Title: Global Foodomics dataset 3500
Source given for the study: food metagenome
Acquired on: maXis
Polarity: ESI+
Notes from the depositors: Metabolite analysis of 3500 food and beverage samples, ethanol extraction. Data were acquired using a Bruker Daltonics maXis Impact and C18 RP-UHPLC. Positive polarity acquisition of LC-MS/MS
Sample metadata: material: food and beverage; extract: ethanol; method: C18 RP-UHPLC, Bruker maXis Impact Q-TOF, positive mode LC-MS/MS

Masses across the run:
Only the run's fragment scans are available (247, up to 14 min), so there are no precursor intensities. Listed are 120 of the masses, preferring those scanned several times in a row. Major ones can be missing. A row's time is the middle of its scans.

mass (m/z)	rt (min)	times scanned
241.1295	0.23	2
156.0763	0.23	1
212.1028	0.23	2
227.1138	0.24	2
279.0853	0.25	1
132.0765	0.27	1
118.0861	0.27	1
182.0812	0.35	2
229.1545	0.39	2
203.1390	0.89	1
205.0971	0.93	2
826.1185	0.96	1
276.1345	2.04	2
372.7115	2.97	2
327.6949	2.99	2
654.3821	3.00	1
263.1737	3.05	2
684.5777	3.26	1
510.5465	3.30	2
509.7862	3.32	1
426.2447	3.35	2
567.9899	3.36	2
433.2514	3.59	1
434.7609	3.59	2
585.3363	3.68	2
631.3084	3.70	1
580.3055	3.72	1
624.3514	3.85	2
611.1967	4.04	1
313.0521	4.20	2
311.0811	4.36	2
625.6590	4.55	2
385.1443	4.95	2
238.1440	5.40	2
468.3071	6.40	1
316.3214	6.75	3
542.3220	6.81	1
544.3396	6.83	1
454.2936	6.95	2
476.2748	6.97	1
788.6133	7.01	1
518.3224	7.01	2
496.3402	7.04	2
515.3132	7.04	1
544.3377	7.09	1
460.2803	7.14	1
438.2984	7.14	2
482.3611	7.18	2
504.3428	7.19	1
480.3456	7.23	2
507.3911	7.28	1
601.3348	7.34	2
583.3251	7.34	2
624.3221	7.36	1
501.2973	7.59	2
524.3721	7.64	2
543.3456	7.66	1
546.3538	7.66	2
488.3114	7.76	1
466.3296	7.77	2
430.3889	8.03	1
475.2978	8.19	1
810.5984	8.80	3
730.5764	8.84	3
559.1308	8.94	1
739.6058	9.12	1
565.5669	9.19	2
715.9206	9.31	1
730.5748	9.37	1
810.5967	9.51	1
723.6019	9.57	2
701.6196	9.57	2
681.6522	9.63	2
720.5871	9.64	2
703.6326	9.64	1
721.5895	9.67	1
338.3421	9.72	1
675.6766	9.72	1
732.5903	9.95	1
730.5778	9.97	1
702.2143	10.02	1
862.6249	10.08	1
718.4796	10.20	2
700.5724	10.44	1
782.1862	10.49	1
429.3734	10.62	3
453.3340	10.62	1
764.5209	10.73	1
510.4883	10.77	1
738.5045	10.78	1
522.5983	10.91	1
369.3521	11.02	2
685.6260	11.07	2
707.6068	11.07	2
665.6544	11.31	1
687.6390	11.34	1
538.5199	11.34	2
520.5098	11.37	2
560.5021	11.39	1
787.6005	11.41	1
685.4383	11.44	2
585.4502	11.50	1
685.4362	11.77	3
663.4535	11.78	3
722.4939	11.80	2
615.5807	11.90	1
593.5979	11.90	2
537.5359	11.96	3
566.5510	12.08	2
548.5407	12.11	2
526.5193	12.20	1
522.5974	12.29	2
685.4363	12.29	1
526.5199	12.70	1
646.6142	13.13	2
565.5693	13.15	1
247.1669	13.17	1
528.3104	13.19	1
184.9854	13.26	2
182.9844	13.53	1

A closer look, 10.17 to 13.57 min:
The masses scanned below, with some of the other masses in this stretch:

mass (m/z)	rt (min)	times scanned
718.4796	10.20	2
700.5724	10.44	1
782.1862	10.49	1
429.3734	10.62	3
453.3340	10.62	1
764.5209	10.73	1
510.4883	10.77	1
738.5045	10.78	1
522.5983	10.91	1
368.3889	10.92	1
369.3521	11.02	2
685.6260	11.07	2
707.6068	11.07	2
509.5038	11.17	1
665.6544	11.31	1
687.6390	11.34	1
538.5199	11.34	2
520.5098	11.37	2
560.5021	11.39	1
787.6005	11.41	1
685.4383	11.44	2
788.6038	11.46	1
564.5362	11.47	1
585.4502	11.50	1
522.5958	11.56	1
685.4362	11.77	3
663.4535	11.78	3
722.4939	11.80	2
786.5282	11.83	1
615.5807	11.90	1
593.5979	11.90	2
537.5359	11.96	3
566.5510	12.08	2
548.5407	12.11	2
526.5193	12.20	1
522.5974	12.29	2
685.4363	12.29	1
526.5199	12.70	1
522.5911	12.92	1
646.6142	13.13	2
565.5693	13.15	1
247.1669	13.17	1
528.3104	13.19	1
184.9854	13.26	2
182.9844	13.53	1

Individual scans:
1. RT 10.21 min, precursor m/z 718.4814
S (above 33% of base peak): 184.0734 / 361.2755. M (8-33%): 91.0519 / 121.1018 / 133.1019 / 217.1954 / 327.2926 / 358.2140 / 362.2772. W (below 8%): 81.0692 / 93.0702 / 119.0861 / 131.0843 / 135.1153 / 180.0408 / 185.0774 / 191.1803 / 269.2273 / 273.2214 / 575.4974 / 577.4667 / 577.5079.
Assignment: Best ion formula, uncertain: C41H69NO7P+.
Assigned peaks: 81.0692 C6H9+; 93.0702 C7H9+; 119.0861 C9H11+; 121.1018 C9H13+; 133.1019 C10H13+; 184.0734 C5H15NO4P+; 191.1803 C14H23+; 217.1954 C16H25+; 269.2273 C20H29+; 273.2214 C19H29O+; 358.2140 C18H33NO4P+

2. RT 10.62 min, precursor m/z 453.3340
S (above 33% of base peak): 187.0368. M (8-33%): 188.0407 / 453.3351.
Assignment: Best ion formula, uncertain: C28H46NaO3+. This ion alone may not settle the call.
Assigned peaks: 187.0368 C9H8NaO3+; 453.3351 C28H46NaO3+ precursor

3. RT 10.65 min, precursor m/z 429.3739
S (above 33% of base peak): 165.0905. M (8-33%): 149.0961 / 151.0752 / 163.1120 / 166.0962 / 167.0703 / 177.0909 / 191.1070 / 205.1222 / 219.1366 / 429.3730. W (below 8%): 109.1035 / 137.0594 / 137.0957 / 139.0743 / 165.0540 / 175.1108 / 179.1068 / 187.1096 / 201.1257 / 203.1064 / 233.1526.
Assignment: Best ion formula, uncertain: C29H49O2+.
Assigned peaks: 137.0594 C8H9O2+; 137.0957 C9H13O+; 139.0743 C8H11O2+; 149.0961 C10H13O+; 151.0752 C9H11O2+; 163.1120 C11H15O+; 165.0905 C10H13O2+; 175.1108 C12H15O+; 177.0909 C11H13O2+; 179.1068 C11H15O2+; 191.1070 C12H15O2+; 203.1064 C13H15O2+; 205.1222 C13H17O2+; 233.1526 C15H21O2+ (C14H28 lost); 429.3730 C29H49O2+ precursor

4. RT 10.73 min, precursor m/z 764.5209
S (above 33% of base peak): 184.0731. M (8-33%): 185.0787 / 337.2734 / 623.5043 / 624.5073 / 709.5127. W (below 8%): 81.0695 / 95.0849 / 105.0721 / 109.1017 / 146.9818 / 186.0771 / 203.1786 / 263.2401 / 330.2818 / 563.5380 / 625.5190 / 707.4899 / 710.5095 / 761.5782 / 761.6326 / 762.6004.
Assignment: Ion formula C43H75NO8P+; adduct and structure open.
Assigned peaks: 184.0731 C5H15NO4P+; 203.1786 C15H23+; 337.2734 C21H37O3+; 563.5380 C37H71O3+; 623.5043 C41H67O4+ (C2H8NO4P lost)

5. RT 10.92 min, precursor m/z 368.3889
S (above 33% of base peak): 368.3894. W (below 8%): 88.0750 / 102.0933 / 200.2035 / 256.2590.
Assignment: C24H50NO+; most likely C24H49NO as [M+H]+. No structure assigned.

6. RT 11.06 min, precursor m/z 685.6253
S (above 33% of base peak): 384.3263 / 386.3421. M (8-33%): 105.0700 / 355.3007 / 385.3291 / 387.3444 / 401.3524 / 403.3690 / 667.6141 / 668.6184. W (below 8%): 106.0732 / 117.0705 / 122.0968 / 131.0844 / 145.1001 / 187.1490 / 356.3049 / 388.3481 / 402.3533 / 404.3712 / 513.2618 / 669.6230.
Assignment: Best ion formula, uncertain: C44H81N2O3+.
Assigned peaks: 105.0700 C8H9+; 355.3007 C25H39O+; 384.3263 C26H42NO+; 386.3421 C26H44NO+; 401.3524 C26H45N2O+; 403.3690 C26H47N2O+; 667.6141 C44H79N2O2+ (H2O lost)
Possible structures for C44H80N2O3 [M+H]+ (probability): CCCCCCCCCCCCCCCCCC(=O)NCc1cccc(CNC(=O)CCCCCCCCCCC(O)CCCCCC)c1 0.26; not listed 0.74

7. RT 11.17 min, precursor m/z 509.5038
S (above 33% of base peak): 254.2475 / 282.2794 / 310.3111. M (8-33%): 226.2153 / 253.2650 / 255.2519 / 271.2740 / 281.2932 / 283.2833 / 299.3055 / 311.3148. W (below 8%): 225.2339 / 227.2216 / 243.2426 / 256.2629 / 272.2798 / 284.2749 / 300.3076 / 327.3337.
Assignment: Tentatively N-[2-(tetradecanoylamino)ethyl]hexadecanamide, CCCCCCCCCCCCCCCC(=O)NCCNC(=O)CCCCCCCCCCCCC or a related isomer (C32H64N2O2, [M+H]+). Class: Fatty Acyls.
Assigned peaks: 253.2650 C16H33N2+; 254.2475 C16H32NO+; 271.2740 C16H35N2O+; 282.2794 C18H36NO+; 299.3055 C18H39N2O+; 310.3111 C20H40NO+ (C12H25NO lost)

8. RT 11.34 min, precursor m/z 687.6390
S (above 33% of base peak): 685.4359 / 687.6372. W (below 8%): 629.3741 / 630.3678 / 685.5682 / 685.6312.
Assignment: Ion formula C42H84N2NaO3+; adduct and structure open. This ion alone may not settle the call.

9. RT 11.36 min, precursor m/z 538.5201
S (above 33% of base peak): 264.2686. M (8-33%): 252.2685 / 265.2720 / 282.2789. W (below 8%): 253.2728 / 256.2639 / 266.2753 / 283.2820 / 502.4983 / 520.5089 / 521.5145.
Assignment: [M+H]+ of Cer 18:1;O2/16:0, C34H67NO3 (rule-based lipid annotation).
Assigned peaks: 252.2685 C17H34N+; 264.2686 C18H34N+; 282.2789 C18H36NO+

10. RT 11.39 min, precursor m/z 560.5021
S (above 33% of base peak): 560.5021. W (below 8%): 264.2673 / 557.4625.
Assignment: Elutes with scan 9, and the two masses fit one molecule, C34H67NO3, as [M+H]+ there and [M+Na]+ here. Probably Cer 34:1;O2, C34H67NO3, as [M+Na]+. This ion alone may not settle the call.

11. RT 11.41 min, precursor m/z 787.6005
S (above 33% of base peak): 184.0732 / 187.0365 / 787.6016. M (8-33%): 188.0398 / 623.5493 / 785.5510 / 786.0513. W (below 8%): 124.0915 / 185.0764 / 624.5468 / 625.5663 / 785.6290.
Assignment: Best ion formula, uncertain: C44H85NO8P+. The selected precursor is its M+1 isotope peak.

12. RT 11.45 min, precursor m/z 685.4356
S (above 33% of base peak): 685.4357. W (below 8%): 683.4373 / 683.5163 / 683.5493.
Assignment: Ion formula C42H63NaO4P+; adduct and structure open. This ion alone may not settle the call.

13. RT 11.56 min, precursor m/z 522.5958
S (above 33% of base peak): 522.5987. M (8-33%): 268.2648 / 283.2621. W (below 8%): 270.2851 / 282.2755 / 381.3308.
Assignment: Best ion formula, uncertain: C36H76N+. This scan alone may not settle the call.

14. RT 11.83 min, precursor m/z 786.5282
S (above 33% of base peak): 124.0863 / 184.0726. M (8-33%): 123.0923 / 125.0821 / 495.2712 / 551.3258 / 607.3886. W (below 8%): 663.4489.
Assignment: Best ion formula, uncertain: C42H77NO10P+. This scan alone may not settle the call.

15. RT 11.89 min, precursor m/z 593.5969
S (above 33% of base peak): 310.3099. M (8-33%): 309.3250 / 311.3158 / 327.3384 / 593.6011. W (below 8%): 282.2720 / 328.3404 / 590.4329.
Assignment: Likely CCCCCCCCCCCCCCCCCC(=O)NCCNC(=O)CCCCCCCCCCCCCCCCC or a close isomer (C38H76N2O2, [M+H]+).
Assigned peaks: 309.3250 C20H41N2+; 310.3099 C20H40NO+; 327.3384 C20H43N2O+; 593.6011 C38H77N2O2+ precursor

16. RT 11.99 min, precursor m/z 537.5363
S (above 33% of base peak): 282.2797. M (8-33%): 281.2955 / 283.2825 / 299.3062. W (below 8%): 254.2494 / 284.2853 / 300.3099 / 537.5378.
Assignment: Tentatively N-[2-(hexadecanoylamino)ethyl]hexadecanamide, CCCCCCCCCCCCCCCC(=O)NCCNC(=O)CCCCCCCCCCCCCCC or a related isomer (C34H68N2O2, [M+H]+). Class: Fatty Acyls.
Assigned peaks: 281.2955 C18H37N2+; 282.2797 C18H36NO+; 299.3062 C18H39N2O+; 537.5378 C34H69N2O2+ precursor

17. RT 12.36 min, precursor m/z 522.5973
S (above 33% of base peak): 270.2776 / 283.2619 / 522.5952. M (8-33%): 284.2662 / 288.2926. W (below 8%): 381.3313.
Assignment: Best ion formula, uncertain: C36H76N+. This scan alone may not settle the call. Much of the strong signal is not assigned to this ion.

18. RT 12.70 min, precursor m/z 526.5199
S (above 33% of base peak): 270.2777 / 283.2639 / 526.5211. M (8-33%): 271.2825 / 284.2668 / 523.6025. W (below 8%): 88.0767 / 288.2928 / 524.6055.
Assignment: Best ion formula, uncertain: C33H68NO3+. This spectrum alone may not be enough to confirm it.
Assigned peaks: 270.2777 C17H36NO+; 283.2639 C18H35O2+; 526.5211 C33H68NO3+ precursor

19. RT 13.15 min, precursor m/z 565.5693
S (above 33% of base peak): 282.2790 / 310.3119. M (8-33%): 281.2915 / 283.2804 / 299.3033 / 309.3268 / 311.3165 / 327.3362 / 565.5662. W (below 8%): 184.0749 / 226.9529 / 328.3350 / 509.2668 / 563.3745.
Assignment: Ion formula C36H73N2O2+; adduct and structure open. This scan alone may not settle the call.

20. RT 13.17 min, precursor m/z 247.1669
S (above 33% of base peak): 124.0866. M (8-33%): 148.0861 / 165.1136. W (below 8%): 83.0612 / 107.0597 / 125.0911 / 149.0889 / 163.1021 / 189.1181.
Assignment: Best ion formula, uncertain: C12H19N6+.
Assigned peaks: 107.0597 C6H7N2+ (C6H12N4 lost); 124.0866 C6H10N3+ (C6H9N3 lost); 148.0861 C8H10N3+ (C4H9N3 lost); 165.1136 C8H13N4+ (C4H6N2 lost)

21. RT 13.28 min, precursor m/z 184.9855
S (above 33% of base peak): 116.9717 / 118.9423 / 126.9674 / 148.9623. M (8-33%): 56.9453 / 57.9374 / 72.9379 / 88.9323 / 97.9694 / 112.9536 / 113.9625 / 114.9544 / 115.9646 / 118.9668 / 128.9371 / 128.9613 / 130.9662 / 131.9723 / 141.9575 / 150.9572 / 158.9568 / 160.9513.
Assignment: Reads as inorganic or metal-containing ion.

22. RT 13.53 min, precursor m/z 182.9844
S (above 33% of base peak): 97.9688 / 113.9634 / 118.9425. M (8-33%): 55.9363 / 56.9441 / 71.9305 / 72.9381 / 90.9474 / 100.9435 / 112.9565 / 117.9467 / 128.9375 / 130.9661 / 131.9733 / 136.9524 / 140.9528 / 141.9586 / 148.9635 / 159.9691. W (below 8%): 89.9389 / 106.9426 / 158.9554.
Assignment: Reads as inorganic or metal-containing ion.

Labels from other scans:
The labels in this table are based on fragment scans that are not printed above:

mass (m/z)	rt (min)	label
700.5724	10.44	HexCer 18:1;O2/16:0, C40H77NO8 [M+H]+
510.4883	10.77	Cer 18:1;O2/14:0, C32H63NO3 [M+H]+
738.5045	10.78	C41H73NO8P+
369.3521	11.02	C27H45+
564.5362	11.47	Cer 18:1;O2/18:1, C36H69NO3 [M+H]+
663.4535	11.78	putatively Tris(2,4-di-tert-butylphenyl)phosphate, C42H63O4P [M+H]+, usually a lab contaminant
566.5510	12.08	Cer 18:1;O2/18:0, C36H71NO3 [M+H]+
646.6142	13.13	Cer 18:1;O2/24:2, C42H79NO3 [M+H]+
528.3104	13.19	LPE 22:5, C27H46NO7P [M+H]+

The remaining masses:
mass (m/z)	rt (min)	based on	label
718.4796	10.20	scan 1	tentatively C41H69NO7P+
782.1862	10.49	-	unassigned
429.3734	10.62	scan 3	tentatively C29H49O2+
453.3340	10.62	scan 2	tentatively C28H46NaO3+
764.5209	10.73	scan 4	C43H75NO8P+
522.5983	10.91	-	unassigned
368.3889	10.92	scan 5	probably C24H49NO [M+H]+
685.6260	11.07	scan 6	tentatively C44H81N2O3+
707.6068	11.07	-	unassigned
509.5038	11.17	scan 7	tentatively N-[2-(tetradecanoylamino)ethyl]hexadecanamide or an isomer, C32H64N2O2 [M+H]+, usually a lab contaminant
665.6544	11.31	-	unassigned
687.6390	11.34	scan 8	probably C42H84N2NaO3+
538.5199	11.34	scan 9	Cer 18:1;O2/16:0, C34H67NO3 [M+H]+
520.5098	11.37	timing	probably [M+H-H2O]+ of the molecule that gives 538.5199 (Cer 18:1;O2/16:0)
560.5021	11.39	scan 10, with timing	probably [M+Na]+ of the molecule that gives 538.5199 (Cer 18:1;O2/16:0)
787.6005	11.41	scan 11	perhaps an isotope peak of C44H85NO8P+
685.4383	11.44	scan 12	probably C42H63NaO4P+
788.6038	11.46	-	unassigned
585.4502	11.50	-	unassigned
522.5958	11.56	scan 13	tentatively C36H76N+
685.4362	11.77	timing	probably [M+Na]+ of the molecule that gives 663.4535 (putatively Tris(2,4-di-tert-butylphenyl)phosphate), usually a lab contaminant
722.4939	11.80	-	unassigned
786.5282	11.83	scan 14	tentatively C42H77NO10P+
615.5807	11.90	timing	probably [M+Na]+ of the molecule that gives 593.5979 (C38H76N2O2), usually a lab contaminant
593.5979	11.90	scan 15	likely CCCCCCCCCCCCCCCCCC(=O)NCCNC(=O)CCCCCCCCCCCCCCCCC or an isomer, C38H76N2O2 [M+H]+, usually a lab contaminant
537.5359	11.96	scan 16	tentatively N-[2-(hexadecanoylamino)ethyl]hexadecanamide or an isomer, C34H68N2O2 [M+H]+, usually a lab contaminant
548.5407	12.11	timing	probably [M+H-H2O]+ of the molecule that gives 566.5510 (Cer 18:1;O2/18:0)
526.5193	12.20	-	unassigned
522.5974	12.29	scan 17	tentatively C36H76N+ (the spectrum may be mixed)
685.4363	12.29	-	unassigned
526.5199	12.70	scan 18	tentatively C33H68NO3+
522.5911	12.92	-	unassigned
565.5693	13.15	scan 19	probably C36H73N2O2+
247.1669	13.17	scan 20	tentatively C12H19N6+
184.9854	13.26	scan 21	probably an inorganic or metal-containing ion
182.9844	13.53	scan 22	probably an inorganic or metal-containing ion

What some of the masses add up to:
- At 11.34 min, 3 masses probably come from one molecule, Cer 18:1;O2/16:0 (C34H67NO3): 538.5199 [M+H]+, 560.5021 [M+Na]+ and 520.5098 [M+H-H2O]+.
- At 11.78 min, 2 masses probably come from one molecule, putatively Tris(2,4-di-tert-butylphenyl)phosphate (C42H63O4P), usually a lab contaminant: 663.4535 [M+H]+ and 685.4362 [M+Na]+.
- At 11.90 min, 2 masses probably come from one molecule, likely CCCCCCCCCCCCCCCCCC(=O)NCCNC(=O)CCCCCCCCCCCCCCCCC or an isomer (C38H76N2O2), usually a lab contaminant: 593.5979 [M+H]+ and 615.5807 [M+Na]+.
- At 12.08 min, 2 masses probably come from one molecule, Cer 18:1;O2/18:0 (C36H71NO3): 566.5510 [M+H]+ and 548.5407 [M+H-H2O]+.